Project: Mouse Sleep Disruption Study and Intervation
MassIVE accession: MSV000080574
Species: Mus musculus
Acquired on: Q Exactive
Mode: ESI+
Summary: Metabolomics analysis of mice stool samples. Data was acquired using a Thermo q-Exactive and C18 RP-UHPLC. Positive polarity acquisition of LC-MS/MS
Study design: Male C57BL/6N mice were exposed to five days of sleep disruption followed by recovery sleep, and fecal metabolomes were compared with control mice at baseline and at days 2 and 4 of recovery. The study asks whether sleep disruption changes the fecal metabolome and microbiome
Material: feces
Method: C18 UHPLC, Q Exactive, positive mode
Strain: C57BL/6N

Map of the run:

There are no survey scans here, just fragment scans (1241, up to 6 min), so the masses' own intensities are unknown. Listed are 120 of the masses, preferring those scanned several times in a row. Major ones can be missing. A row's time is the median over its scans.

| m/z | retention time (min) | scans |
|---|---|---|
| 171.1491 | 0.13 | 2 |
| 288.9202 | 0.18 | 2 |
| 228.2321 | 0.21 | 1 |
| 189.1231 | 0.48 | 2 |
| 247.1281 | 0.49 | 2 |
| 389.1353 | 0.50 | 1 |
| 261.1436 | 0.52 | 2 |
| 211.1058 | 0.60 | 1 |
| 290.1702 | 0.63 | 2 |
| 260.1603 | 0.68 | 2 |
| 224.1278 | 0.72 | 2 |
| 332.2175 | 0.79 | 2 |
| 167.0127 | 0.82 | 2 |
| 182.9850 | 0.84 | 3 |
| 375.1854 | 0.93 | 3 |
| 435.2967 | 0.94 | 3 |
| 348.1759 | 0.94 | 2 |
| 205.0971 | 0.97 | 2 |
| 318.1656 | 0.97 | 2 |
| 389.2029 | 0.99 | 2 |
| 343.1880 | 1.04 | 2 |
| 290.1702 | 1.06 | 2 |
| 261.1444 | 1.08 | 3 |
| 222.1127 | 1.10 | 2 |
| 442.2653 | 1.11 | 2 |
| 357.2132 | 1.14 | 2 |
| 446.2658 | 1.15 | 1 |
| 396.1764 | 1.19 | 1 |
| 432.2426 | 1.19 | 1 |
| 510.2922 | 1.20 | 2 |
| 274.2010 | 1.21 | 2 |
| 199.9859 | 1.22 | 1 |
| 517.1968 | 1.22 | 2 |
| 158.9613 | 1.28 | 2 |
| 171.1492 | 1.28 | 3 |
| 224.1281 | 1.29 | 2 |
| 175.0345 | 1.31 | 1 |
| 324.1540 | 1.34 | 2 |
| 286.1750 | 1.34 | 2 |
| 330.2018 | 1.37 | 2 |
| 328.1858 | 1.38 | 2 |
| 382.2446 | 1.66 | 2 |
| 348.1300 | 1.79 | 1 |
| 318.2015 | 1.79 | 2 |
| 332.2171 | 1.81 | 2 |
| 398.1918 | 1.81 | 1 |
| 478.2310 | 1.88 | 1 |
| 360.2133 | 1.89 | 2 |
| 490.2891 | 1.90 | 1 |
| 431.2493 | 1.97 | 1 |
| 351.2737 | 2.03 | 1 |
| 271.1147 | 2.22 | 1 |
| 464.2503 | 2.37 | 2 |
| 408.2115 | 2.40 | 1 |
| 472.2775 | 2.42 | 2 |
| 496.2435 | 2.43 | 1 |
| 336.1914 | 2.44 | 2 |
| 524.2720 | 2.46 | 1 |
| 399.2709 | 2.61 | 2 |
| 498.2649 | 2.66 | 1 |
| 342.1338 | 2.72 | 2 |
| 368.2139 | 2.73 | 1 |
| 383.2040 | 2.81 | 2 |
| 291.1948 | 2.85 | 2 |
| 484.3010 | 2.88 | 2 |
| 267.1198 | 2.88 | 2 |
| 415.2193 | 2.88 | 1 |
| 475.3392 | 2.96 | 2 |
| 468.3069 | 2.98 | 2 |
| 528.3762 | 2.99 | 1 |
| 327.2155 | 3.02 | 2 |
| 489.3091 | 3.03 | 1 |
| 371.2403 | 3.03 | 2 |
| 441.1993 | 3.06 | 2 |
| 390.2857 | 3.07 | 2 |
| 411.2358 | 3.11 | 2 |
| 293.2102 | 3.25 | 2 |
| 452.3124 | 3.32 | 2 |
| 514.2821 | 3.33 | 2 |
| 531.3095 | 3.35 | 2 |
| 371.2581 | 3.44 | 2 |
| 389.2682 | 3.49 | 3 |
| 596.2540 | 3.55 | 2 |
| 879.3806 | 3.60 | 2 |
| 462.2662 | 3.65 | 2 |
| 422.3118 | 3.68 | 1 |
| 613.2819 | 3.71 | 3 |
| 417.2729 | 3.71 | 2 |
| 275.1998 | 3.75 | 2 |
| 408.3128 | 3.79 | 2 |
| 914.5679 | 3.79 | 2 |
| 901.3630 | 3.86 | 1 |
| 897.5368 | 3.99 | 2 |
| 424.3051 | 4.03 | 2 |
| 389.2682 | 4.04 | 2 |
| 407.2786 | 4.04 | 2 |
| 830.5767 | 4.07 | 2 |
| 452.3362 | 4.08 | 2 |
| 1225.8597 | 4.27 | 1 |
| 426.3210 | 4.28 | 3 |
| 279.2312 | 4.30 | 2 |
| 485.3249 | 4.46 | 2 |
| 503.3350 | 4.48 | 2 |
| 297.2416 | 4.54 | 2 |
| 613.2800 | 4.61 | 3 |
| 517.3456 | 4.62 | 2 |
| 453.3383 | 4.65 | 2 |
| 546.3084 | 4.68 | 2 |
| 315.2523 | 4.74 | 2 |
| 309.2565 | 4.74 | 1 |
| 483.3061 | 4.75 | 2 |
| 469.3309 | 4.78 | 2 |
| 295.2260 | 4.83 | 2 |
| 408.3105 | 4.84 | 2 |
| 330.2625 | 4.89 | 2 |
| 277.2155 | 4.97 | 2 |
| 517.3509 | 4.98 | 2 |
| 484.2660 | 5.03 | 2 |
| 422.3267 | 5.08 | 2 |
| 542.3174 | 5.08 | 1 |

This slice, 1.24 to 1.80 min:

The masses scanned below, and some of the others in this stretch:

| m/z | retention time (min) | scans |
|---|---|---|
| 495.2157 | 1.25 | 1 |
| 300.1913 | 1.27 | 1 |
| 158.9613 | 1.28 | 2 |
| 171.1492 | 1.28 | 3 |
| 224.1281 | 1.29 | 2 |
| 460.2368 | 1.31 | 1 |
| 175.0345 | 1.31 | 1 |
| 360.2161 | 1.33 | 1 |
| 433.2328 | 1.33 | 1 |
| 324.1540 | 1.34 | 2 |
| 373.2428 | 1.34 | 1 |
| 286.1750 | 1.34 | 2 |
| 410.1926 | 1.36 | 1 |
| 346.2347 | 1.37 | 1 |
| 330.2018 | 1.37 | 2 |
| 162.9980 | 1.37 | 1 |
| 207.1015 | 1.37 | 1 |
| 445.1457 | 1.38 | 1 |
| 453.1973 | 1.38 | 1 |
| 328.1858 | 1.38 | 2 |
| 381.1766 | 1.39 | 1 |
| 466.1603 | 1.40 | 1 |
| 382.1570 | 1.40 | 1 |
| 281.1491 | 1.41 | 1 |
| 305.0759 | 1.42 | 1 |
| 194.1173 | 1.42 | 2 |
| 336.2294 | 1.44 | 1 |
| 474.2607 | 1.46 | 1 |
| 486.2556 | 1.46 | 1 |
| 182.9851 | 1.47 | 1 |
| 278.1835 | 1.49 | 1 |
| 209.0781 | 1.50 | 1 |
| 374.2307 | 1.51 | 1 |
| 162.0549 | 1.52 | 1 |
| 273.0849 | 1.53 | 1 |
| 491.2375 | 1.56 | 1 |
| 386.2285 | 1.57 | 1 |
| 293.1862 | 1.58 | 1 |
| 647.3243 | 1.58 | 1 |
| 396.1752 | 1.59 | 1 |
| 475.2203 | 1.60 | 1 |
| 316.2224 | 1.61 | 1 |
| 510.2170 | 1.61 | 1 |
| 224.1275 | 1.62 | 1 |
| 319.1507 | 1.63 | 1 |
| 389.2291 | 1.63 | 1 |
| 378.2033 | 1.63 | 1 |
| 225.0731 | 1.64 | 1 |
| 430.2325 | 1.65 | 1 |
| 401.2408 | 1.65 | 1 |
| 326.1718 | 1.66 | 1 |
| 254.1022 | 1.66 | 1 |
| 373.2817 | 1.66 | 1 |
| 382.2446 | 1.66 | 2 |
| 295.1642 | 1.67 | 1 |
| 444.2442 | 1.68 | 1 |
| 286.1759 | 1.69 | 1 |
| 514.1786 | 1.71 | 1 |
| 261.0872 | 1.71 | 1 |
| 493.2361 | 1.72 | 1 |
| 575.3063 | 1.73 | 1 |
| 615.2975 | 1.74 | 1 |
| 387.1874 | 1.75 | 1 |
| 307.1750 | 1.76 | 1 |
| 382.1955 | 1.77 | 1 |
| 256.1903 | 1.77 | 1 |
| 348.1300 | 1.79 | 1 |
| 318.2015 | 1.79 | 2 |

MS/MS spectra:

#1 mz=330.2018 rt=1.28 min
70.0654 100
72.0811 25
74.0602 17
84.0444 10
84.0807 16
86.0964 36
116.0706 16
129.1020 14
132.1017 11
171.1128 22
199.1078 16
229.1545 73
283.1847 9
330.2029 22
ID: Ion formula probably C15H28N3O5+. (p = 0.77).
Peaks:
  m/z 70.0654 C4H8N+
  m/z 72.0811 C4H10N+
  m/z 74.0602 C3H8NO+
  m/z 84.0444 C4H6NO+
  m/z 84.0807 C5H10N+
  m/z 86.0964 C5H12N+
  m/z 116.0706 C5H10NO2+
  m/z 129.1020 C6H13N2O+
  m/z 132.1017 C6H14NO2+
  m/z 171.1128 C8H15N2O2+
  m/z 199.1078 C9H15N2O3+
  m/z 229.1545 C11H21N2O3+
  m/z 330.2029 C15H28N3O5+ (precursor)

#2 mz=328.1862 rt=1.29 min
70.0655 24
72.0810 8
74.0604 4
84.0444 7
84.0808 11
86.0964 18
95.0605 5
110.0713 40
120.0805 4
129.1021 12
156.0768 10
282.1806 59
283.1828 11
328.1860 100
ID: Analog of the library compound (CCCCCCCCC(=O)NC(Cc1c[nH]cn1)C(=O)O); mass difference +31.9898, +O2. That gives C15H25N3O5 ([M+H]+). The scaffold is a hypothesis.
Peaks:
  m/z 70.0655 C4H8N+
  m/z 72.0810 C4H10N+
  m/z 84.0444 C4H6NO+
  m/z 84.0808 C5H10N+
  m/z 86.0964 C5H12N+
  m/z 95.0605 C5H7N2+
  m/z 110.0713 C5H8N3+
  m/z 120.0805 C8H10N+
  m/z 129.1021 C6H13N2O+
  m/z 156.0768 C6H10N3O2+
  m/z 282.1806 C14H24N3O3+
  m/z 328.1860 C15H26N3O5+ (precursor)

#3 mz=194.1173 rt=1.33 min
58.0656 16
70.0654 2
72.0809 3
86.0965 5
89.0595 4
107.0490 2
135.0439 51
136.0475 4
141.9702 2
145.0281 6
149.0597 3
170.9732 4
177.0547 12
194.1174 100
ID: Ion formula C11H16NO2+; adduct and structure open. (p = 1.00).
Candidates for C11H16NO2 [M]+, with the chance of each:
  (4-carboxyphenyl)methyl-trimethylazanium, C[N+](C)(C)Cc1ccc(C(=O)O)cc1: 0.15
  other: 0.85
Peaks:
  m/z 58.0656 C3H8N+
  m/z 70.0654 C4H8N+
  m/z 72.0809 C4H10N+
  m/z 86.0965 C5H12N+
  m/z 107.0490 C7H7O+
  m/z 135.0439 C8H7O2+
  m/z 149.0597 C9H9O2+
  m/z 194.1174 C11H16NO2+ (precursor)

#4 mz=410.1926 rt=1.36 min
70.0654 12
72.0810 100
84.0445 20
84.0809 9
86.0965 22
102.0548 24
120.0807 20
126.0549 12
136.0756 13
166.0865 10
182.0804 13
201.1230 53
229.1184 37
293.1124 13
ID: C19H28N3O7+; most likely C19H27N3O7 as [M+H]+. No structure assigned. (p = 0.99).
Candidates for C19H27N3O7 [M+H]+, with the chance of each:
  Val-Glu-Tyr, CC(C)C(N)C(=O)NC(CCC(=O)O)C(=O)NC(Cc1ccc(O)cc1)C(=O)O: 0.15
  Glu-Val-Tyr, CC(C)C(NC(=O)C(N)CCC(=O)O)C(=O)NC(Cc1ccc(O)cc1)C(=O)O: 0.09
  other: 0.76
Peaks:
  m/z 70.0654 C4H8N+
  m/z 72.0810 C4H10N+
  m/z 84.0445 C4H6NO+
  m/z 84.0809 C5H10N+
  m/z 86.0965 C5H12N+
  m/z 102.0548 C4H8NO2+
  m/z 120.0807 C8H10N+
  m/z 126.0549 C6H8NO2+
  m/z 136.0756 C8H10NO+
  m/z 166.0865 C9H12NO2+
  m/z 182.0804 C9H12NO3+
  m/z 201.1230 C9H17N2O3+
  m/z 229.1184 C10H17N2O4+
  m/z 293.1124 C14H17N2O5+

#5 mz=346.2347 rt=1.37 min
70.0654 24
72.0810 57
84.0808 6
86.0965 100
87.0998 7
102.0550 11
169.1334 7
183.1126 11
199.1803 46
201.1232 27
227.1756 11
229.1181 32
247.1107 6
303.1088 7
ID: Tentatively Leu-Thr-Ile, CCC(C)C(NC(=O)C(NC(=O)C(N)CC(C)C)C(C)O)C(=O)O or a related isomer (C16H31N3O5, [M+H]+). (p = 0.51).
Peaks:
  m/z 70.0654 C4H8N+
  m/z 72.0810 C4H10N+
  m/z 84.0808 C5H10N+
  m/z 86.0965 C5H12N+
  m/z 102.0550 C4H8NO2+
  m/z 169.1334 C9H17N2O+
  m/z 183.1126 C9H15N2O2+
  m/z 199.1803 C11H23N2O+
  m/z 201.1232 C9H17N2O3+
  m/z 227.1756 C12H23N2O2+
  m/z 229.1181 C10H17N2O4+

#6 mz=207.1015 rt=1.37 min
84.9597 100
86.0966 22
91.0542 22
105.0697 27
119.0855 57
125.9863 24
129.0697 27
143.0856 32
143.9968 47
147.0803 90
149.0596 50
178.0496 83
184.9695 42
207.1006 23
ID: Mass differences fit C2H4O2 to 147.0803, CH2O2 + H2O to 143.0856. Fragments with one fitting formula: 143.0856 C11H11+, 129.0697 C10H9+, 119.0855 C9H11+, 105.0697 C8H9+, 91.0542 C7H7+, 86.0966 C5H12N+. Possible markers: 91.0542 (benzyl or tropylium), 86.0966 (leucine or isoleucine immonium).

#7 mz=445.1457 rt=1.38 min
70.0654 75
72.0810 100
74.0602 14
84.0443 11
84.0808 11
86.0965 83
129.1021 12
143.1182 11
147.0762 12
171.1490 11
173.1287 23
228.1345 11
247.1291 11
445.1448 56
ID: Fragments with one fitting formula: 147.0762 C5H11N2O3+, 143.1182 C7H15N2O+, 86.0965 C5H12N+, 84.0808 C5H10N+, 84.0443 C4H6NO+, 74.0602 C3H8NO+, 72.0810 C4H10N+, 70.0654 C4H8N+. Possible markers: 86.0965 (leucine or isoleucine immonium), 70.0654 (proline immonium). Candidate ion formulas, none certain: C18H25N2O11+, score 0.30.

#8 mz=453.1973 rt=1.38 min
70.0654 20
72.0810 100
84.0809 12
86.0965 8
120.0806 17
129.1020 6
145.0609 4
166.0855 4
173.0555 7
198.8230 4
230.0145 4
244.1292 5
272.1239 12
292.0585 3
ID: Fragments with one fitting formula: 173.0555 C6H9N2O4+, 120.0806 C8H10N+, 86.0965 C5H12N+, 84.0809 C5H10N+, 72.0810 C4H10N+, 70.0654 C4H8N+. Possible markers: 120.0806 (phenylalanine immonium), 70.0654 (proline immonium). Candidate ion formulas, none certain: C20H29N4O8+, score 0.28.

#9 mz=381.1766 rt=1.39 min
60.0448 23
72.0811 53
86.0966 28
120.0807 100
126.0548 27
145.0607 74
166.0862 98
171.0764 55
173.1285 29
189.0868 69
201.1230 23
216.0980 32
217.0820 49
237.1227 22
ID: Tentatively Asn-Thr-Phe, CC(O)C(NC(=O)C(N)CC(N)=O)C(=O)NC(Cc1ccccc1)C(=O)O or a related isomer (C17H24N4O6, [M+H]+). A better scan would help confirm this. (p = 0.60).
Peaks:
  m/z 60.0448 C2H6NO+
  m/z 72.0811 C4H10N+
  m/z 86.0966 C5H12N+
  m/z 120.0807 C8H10N+
  m/z 126.0548 C6H8NO2+
  m/z 145.0607 C5H9N2O3+
  m/z 166.0862 C9H12NO2+
  m/z 171.0764 C7H11N2O3+
  m/z 173.1285 C8H17N2O2+
  m/z 189.0868 C7H13N2O4+
  m/z 201.1230 C9H17N2O3+
  m/z 216.0980 C8H14N3O4+
  m/z 217.0820 C8H13N2O5+
  m/z 237.1227 C12H17N2O3+

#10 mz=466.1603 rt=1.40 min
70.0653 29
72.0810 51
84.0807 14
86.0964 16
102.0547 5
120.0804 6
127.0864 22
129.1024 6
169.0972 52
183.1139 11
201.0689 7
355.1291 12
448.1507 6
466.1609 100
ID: Mass differences fit H2O to 448.1507. Fragments with one fitting formula: 169.0972 C8H13N2O2+, 129.1024 C6H13N2O+, 120.0804 C8H10N+, 102.0547 C4H8NO2+, 86.0964 C5H12N+, 84.0807 C5H10N+, 72.0810 C4H10N+, 70.0653 C4H8N+. Possible markers: 86.0964 (leucine or isoleucine immonium), 84.0807 (lysine or pipecolate immonium), 70.0653 (proline immonium).

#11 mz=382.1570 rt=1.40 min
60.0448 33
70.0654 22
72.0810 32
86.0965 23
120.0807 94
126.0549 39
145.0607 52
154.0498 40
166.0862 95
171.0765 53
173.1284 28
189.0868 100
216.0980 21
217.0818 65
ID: Fragments with one fitting formula: 171.0765 C7H11N2O3+, 154.0498 C7H8NO3+, 145.0607 C5H9N2O3+, 126.0549 C6H8NO2+, 120.0807 C8H10N+, 86.0965 C5H12N+, 72.0810 C4H10N+, 70.0654 C4H8N+, 60.0448 C2H6NO+. Possible markers: 120.0807 (phenylalanine immonium), 86.0965 (leucine or isoleucine immonium), 70.0654 (proline immonium).

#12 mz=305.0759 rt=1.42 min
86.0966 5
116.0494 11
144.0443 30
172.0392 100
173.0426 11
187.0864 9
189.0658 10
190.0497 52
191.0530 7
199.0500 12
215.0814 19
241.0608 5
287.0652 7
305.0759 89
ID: Tentatively 2-(2-oxo-1,2-dihydroquinoline-4-carboxamido)succinic acid, O=C(O)CC(NC(=O)c1cc(O)nc2ccccc12)C(=O)O or a related isomer (C14H12N2O6, [M+H]+). (p = 0.50). Likely class: Carboxylic acids and derivatives.
Candidates for C14H12N2O6 [M+H]+, with the chance of each:
  2-(2-oxo-1,2-dihydroquinoline-4-carboxamido)succinic acid, O=C(O)CC(NC(=O)c1cc(O)nc2ccccc12)C(=O)O: 0.30
  other: 0.70
Peaks:
  m/z 116.0494 C8H6N+
  m/z 144.0443 C9H6NO+
  m/z 172.0392 C10H6NO2+
  m/z 187.0864 C11H11N2O+
  m/z 189.0658 C10H9N2O2+
  m/z 190.0497 C10H8NO3+
  m/z 199.0500 C11H7N2O2+
  m/z 215.0814 C12H11N2O2+
  m/z 241.0608 C13H9N2O3+
  m/z 287.0652 C14H11N2O5+
  m/z 305.0759 C14H13N2O6+ (precursor)

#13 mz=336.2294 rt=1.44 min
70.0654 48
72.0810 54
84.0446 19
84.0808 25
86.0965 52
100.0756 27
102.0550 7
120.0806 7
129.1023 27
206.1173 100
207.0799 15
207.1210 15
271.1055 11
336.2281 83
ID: C18H30N3O3+; most likely C18H29N3O3 as [M+H]+. No structure assigned. (p = 0.75).
Candidates for C18H29N3O3 [M+H]+, with the chance of each:
  CC(=O)NCCCCNCCCNC(=O)CCc1ccc(O)cc1 (in silico): 0.15
  CC(=O)NCCCNCCCCNC(=O)CCc1ccc(O)cc1 (in silico): 0.03
  other: 0.82
Peaks:
  m/z 70.0654 C4H8N+
  m/z 72.0810 C4H10N+
  m/z 84.0446 C4H6NO+
  m/z 84.0808 C5H10N+
  m/z 86.0965 C5H12N+
  m/z 100.0756 C5H10NO+
  m/z 102.0550 C4H8NO2+
  m/z 120.0806 C8H10N+
  m/z 129.1023 C6H13N2O+
  m/z 206.1173 C12H16NO2+
  m/z 336.2281 C18H30N3O3+ (precursor)

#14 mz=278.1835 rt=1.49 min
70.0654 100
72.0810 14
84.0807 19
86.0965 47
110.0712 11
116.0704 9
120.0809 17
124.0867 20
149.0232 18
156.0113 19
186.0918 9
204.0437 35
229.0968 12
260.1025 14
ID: Fragments with one fitting formula: 124.0867 C6H10N3+, 116.0704 C5H10NO2+, 86.0965 C5H12N+, 84.0807 C5H10N+, 72.0810 C4H10N+, 70.0654 C4H8N+. Possible markers: 86.0965 (leucine or isoleucine immonium), 84.0807 (lysine or pipecolate immonium), 70.0654 (proline immonium).

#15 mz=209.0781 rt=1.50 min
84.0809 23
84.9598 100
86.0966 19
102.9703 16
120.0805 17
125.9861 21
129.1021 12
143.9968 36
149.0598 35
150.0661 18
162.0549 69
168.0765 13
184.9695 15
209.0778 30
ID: Fragments with one fitting formula: 168.0765 C7H10N3O2+.

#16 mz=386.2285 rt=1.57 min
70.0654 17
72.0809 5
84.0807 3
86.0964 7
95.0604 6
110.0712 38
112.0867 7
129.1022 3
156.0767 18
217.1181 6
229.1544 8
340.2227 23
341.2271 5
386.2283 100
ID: Ion formula probably C18H32N3O6+. (p = 0.89).
Peaks:
  m/z 70.0654 C4H8N+
  m/z 72.0809 C4H10N+
  m/z 84.0807 C5H10N+
  m/z 86.0964 C5H12N+
  m/z 95.0604 C5H7N2+
  m/z 110.0712 C5H8N3+
  m/z 112.0867 C5H10N3+
  m/z 129.1022 C6H13N2O+
  m/z 156.0767 C6H10N3O2+
  m/z 217.1181 C9H17N2O4+
  m/z 229.1544 C11H21N2O3+
  m/z 340.2227 C17H30N3O4+
  m/z 386.2283 C18H32N3O6+ (precursor)

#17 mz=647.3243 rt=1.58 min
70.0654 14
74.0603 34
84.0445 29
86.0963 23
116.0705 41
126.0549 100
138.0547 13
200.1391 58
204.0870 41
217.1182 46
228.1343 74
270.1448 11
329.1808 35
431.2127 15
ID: C27H47N6O12+; most likely C27H46N6O12 as [M+H]+. No structure assigned. (p = 0.99). Likely class: Carboxylic acids and derivatives.
Candidates for C27H46N6O12 [M+H]+, with the chance of each:
  CC(=O)NC1C(NC(=O)CC(N)C(=O)NC(CC(C)C)C(=O)NC(C(=O)N2CCCC2C(=O)O)C(C)O)OC(CO)C(O)C1O (in silico): 0.09
  CC(=O)NC1C(OC(C)C(NC(=O)C(CC(C)C)NC(=O)C(N)CC(N)=O)C(=O)N2CCCC2C(=O)O)OC(CO)C(O)C1O (in silico): 0.03
  other: 0.88
Peaks:
  m/z 70.0654 C4H8N+
  m/z 74.0603 C3H8NO+
  m/z 84.0445 C4H6NO+
  m/z 86.0963 C5H12N+
  m/z 116.0705 C5H10NO2+
  m/z 126.0549 C6H8NO2+
  m/z 138.0547 C7H8NO2+
  m/z 200.1391 C9H18N3O2+
  m/z 217.1182 C9H17N2O4+
  m/z 228.1343 C10H18N3O3+
  m/z 270.1448 C12H20N3O4+

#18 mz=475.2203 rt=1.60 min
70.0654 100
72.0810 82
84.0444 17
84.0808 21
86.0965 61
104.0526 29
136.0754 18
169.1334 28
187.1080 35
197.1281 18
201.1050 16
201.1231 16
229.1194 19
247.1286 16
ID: C20H35N4O7S+; most likely C20H34N4O7S as [M+H]+. No structure assigned. (p = 0.94).
Peaks:
  m/z 70.0654 C4H8N+
  m/z 72.0810 C4H10N+
  m/z 84.0444 C4H6NO+
  m/z 84.0808 C5H10N+
  m/z 86.0965 C5H12N+
  m/z 104.0526 C4H10NS+
  m/z 136.0754 C8H10NO+
  m/z 169.1334 C9H17N2O+
  m/z 187.1080 C8H15N2O3+
  m/z 197.1281 C10H17N2O2+
  m/z 201.1050 C9H17N2OS+
  m/z 201.1231 C9H17N2O3+
  m/z 229.1194 C10H17N2O4+
  m/z 247.1286 C10H19N2O5+

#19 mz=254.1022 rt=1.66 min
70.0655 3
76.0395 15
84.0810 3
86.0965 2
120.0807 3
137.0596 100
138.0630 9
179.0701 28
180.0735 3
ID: C12H16NO5+; most likely C12H15NO5 as [M+H]+. No structure assigned. (p = 0.97). Likely class: Carboxylic acids and derivatives.
Candidates for C12H15NO5 [M+H]+, with the chance of each:
  2-[3-(4-hydroxy-3-methoxyphenyl)propanoylamino]acetic acid, COc1cc(CCC(=O)NCC(=O)O)ccc1O (in silico): 0.15
  other: 0.85
Peaks:
  m/z 76.0395 C2H6NO2+
  m/z 137.0596 C8H9O2+
  m/z 179.0701 C10H11O3+

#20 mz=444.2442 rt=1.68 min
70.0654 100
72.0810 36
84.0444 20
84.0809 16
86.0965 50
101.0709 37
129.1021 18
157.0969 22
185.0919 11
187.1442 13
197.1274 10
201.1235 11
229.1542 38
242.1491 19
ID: C19H34N5O7+; most likely C19H33N5O7 as [M+H]+. No structure assigned. (p = 0.92).
Peaks:
  m/z 70.0654 C4H8N+
  m/z 72.0810 C4H10N+
  m/z 84.0444 C4H6NO+
  m/z 84.0809 C5H10N+
  m/z 86.0965 C5H12N+
  m/z 101.0709 C4H9N2O+
  m/z 129.1021 C6H13N2O+
  m/z 157.0969 C7H13N2O2+
  m/z 185.0919 C8H13N2O3+
  m/z 187.1442 C9H19N2O2+
  m/z 197.1274 C10H17N2O2+
  m/z 201.1235 C9H17N2O3+
  m/z 229.1542 C11H21N2O3+
  m/z 242.1491 C11H20N3O3+

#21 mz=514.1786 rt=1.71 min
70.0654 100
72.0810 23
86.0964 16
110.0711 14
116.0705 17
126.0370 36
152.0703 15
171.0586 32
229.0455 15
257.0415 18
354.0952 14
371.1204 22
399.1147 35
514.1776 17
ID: C21H32N5O6S2+; most likely C21H31N5O6S2 as [M+H]+. No structure assigned. (p = 0.95).
Candidates for C21H31N5O6S2 [M+H]+, with the chance of each:
  NC1CSSCC(C(=O)N2CCCC2C(=O)O)NC(=O)C2CCCN2C(=O)C2CCCN2C1=O (in silico): 0.15
  other: 0.85
Peaks:
  m/z 70.0654 C4H8N+
  m/z 72.0810 C4H10N+
  m/z 86.0964 C5H12N+
  m/z 110.0711 C5H8N3+
  m/z 116.0705 C5H10NO2+
  m/z 126.0370 C6H8NS+
  m/z 152.0703 C8H10NO2+
  m/z 171.0586 C7H11N2OS+
  m/z 371.1204 C15H23N4O3S2+
  m/z 399.1147 C16H23N4O4S2+
  m/z 514.1776 C21H32N5O6S2+ (precursor)

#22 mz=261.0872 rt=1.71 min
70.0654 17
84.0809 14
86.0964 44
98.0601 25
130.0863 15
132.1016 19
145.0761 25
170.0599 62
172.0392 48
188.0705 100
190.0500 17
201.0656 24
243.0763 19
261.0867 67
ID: C13H13N2O4+; most likely C13H12N2O4 as [M+H]+. No structure assigned. (p = 0.82).
Peaks:
  m/z 70.0654 C4H8N+
  m/z 98.0601 C5H8NO+
  m/z 145.0761 C9H9N2+
  m/z 170.0599 C11H8NO+
  m/z 172.0392 C10H6NO2+
  m/z 188.0705 C11H10NO2+
  m/z 190.0500 C10H8NO3+
  m/z 201.0656 C11H9N2O2+
  m/z 243.0763 C13H11N2O3+
  m/z 261.0867 C13H13N2O4+ (precursor)

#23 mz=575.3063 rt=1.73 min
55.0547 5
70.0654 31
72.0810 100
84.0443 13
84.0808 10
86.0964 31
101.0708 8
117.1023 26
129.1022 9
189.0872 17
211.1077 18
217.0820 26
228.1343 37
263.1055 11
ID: C24H43N6O10+; most likely C24H42N6O10 as [M+H]+. No structure assigned. A better scan would help confirm this. (p = 0.80).
Peaks:
  m/z 55.0547 C4H7+
  m/z 70.0654 C4H8N+
  m/z 72.0810 C4H10N+
  m/z 84.0443 C4H6NO+
  m/z 84.0808 C5H10N+
  m/z 86.0964 C5H12N+
  m/z 101.0708 C4H9N2O+
  m/z 117.1023 C5H13N2O+
  m/z 129.1022 C6H13N2O+
  m/z 211.1077 C10H15N2O3+
  m/z 228.1343 C10H18N3O3+
  m/z 263.1055 C18H15O2+

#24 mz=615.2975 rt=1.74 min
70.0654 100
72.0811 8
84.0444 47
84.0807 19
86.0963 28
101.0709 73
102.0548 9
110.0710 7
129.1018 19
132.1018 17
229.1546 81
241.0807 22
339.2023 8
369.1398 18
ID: C26H43N6O11+; most likely C26H42N6O11 as [M+H]+. No structure assigned. (p = 0.91).
Peaks:
  m/z 70.0654 C4H8N+
  m/z 72.0811 C4H10N+
  m/z 84.0444 C4H6NO+
  m/z 84.0807 C5H10N+
  m/z 86.0963 C5H12N+
  m/z 101.0709 C4H9N2O+
  m/z 102.0548 C4H8NO2+
  m/z 110.0710 C5H8N3+
  m/z 129.1018 C6H13N2O+
  m/z 132.1018 C6H14NO2+
  m/z 229.1546 C11H21N2O3+

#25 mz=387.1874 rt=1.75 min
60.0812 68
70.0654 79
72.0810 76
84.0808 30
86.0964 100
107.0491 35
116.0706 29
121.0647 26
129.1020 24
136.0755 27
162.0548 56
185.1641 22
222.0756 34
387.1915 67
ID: Fragments with one fitting formula: 116.0706 C5H10NO2+, 107.0491 C7H7O+, 86.0964 C5H12N+, 84.0808 C5H10N+, 72.0810 C4H10N+, 70.0654 C4H8N+, 60.0812 C3H10N+. Possible markers: 86.0964 (leucine or isoleucine immonium), 84.0808 (lysine or pipecolate immonium), 70.0654 (proline immonium). Candidate ion formulas, none certain: C16H27N4O7+, score 0.20.

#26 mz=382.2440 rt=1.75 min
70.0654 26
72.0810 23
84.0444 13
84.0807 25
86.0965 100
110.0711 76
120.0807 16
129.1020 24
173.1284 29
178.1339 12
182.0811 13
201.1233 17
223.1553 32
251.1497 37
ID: Tentatively CCC(C)C(NC(=O)C(Cc1cnc[nH]1)NC(=O)C(N)CC(C)C)C(=O)O or a related isomer (C18H31N5O4, [M+H]+). (p = 0.52). Likely class: Polypeptides.
Peaks:
  m/z 70.0654 C4H8N+
  m/z 72.0810 C4H10N+
  m/z 84.0444 C4H6NO+
  m/z 84.0807 C5H10N+
  m/z 86.0965 C5H12N+
  m/z 110.0711 C5H8N3+
  m/z 120.0807 C8H10N+
  m/z 129.1020 C6H13N2O+
  m/z 173.1284 C8H17N2O2+
  m/z 178.1339 C10H16N3+
  m/z 182.0811 C9H12NO3+
  m/z 201.1233 C9H17N2O3+
  m/z 223.1553 C11H19N4O+
  m/z 251.1497 C12H19N4O2+

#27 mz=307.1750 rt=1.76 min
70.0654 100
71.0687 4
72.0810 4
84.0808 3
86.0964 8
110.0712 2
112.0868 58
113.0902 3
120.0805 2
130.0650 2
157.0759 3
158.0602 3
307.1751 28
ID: Fragments with one fitting formula: 112.0868 C5H10N3+, 86.0964 C5H12N+, 70.0654 C4H8N+. Possible markers: 70.0654 (proline immonium). Candidate ion formulas, none certain: C15H23N4O3+, score 0.17.

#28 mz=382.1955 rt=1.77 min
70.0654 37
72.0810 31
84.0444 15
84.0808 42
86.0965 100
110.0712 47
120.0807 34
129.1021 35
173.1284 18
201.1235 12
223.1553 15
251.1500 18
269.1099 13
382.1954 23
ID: Tentatively Ile-Ser-Tyr, CCC(C)C(N)C(=O)NC(CO)C(=O)NC(Cc1ccc(O)cc1)C(=O)O or a related isomer (C18H27N3O6, [M+H]+). (p = 0.52).
Candidates for C18H27N3O6 [M+H]+, with the chance of each:
  Ile-Ser-Tyr, CCC(C)C(N)C(=O)NC(CO)C(=O)NC(Cc1ccc(O)cc1)C(=O)O: 0.14
  Leu-Ser-Tyr, CC(C)CC(N)C(=O)NC(CO)C(=O)NC(Cc1ccc(O)cc1)C(=O)O: 0.04
  other: 0.82
Peaks:
  m/z 70.0654 C4H8N+
  m/z 72.0810 C4H10N+
  m/z 84.0444 C4H6NO+
  m/z 84.0808 C5H10N+
  m/z 86.0965 C5H12N+
  m/z 110.0712 C5H8N3+
  m/z 120.0807 C8H10N+
  m/z 129.1021 C6H13N2O+
  m/z 173.1284 C8H17N2O2+
  m/z 201.1235 C9H17N2O3+
  m/z 223.1553 C13H21NO2+•
  m/z 251.1500 C11H23O6+
  m/z 382.1954 C18H28N3O6+ (precursor)

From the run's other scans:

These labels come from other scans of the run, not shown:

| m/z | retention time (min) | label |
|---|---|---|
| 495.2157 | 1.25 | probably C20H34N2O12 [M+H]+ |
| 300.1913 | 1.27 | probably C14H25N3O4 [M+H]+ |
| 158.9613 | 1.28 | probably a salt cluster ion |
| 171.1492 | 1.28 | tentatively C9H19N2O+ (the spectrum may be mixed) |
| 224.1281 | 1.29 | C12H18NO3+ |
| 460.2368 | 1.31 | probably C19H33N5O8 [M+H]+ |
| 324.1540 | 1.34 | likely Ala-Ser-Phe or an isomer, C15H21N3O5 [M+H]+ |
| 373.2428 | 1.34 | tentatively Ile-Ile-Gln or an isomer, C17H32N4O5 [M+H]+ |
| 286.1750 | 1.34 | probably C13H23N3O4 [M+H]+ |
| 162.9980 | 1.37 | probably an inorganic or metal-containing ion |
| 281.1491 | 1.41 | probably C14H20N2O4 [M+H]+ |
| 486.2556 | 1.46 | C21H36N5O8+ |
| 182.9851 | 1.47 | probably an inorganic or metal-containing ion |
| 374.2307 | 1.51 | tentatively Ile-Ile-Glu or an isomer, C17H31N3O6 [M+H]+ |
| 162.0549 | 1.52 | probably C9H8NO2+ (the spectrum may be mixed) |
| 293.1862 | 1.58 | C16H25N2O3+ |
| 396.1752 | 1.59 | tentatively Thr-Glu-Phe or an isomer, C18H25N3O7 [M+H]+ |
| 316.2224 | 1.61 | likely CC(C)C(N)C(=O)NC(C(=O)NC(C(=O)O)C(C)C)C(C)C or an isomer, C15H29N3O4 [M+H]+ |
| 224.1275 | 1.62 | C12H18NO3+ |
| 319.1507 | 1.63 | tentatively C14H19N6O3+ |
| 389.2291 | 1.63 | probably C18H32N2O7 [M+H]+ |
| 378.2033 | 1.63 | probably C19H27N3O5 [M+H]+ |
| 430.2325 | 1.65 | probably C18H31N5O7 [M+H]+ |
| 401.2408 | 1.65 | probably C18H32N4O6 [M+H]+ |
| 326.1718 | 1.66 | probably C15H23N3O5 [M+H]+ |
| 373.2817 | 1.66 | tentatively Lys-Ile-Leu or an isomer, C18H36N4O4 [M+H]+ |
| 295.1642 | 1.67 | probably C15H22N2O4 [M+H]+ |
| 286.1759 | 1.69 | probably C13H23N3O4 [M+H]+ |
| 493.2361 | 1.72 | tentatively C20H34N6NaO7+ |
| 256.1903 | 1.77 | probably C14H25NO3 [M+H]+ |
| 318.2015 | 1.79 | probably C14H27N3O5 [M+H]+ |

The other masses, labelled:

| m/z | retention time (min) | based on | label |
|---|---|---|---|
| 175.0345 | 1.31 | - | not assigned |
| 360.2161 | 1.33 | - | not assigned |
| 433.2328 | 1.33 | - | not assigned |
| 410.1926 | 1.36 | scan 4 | probably C19H27N3O7 [M+H]+ |
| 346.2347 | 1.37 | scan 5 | tentatively Leu-Thr-Ile or an isomer, C16H31N3O5 [M+H]+ |
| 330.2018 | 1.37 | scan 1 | tentatively C15H28N3O5+ |
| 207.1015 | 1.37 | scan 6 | not assigned |
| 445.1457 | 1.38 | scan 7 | not assigned |
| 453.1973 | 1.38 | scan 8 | not assigned |
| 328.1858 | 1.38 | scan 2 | probably C15H25N3O5 [M+H]+ |
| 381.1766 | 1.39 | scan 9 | tentatively Asn-Thr-Phe or an isomer, C17H24N4O6 [M+H]+ |
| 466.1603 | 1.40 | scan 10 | not assigned |
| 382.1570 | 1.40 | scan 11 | not assigned |
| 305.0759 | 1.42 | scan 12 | tentatively 2-(2-oxo-1,2-dihydroquinoline-4-carboxamido)succinic acid or an isomer, C14H12N2O6 [M+H]+ |
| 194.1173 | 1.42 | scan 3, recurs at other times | C11H16NO2+ (perhaps background, or a peak's tail) |
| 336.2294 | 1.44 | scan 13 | probably C18H29N3O3 [M+H]+ |
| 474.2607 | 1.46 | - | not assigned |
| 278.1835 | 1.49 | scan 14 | not assigned |
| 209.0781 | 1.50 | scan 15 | not assigned |
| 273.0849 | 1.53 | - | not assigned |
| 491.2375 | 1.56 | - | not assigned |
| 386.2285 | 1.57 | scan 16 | tentatively C18H32N3O6+ |
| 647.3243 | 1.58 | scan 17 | probably C27H46N6O12 [M+H]+ |
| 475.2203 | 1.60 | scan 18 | probably C20H34N4O7S [M+H]+ |
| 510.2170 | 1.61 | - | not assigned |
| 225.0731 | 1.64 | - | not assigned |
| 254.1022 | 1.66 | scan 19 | probably C12H15NO5 [M+H]+ |
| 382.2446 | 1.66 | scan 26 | tentatively CCC(C)C(NC(=O)C(Cc1cnc[nH]1)NC(=O)C(N)CC(C)C)C(=O)O or an isomer, C18H31N5O4 [M+H]+ |
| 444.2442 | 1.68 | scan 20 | probably C19H33N5O7 [M+H]+ |
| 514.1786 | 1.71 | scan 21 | probably C21H31N5O6S2 [M+H]+ |
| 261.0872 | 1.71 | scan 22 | probably C13H12N2O4 [M+H]+ |
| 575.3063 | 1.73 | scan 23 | probably C24H42N6O10 [M+H]+ |
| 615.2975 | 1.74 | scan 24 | probably C26H42N6O11 [M+H]+ |
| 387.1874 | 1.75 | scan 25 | not assigned |
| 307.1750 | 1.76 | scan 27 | not assigned |
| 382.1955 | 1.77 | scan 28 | tentatively Ile-Ser-Tyr or an isomer, C18H27N3O6 [M+H]+ |
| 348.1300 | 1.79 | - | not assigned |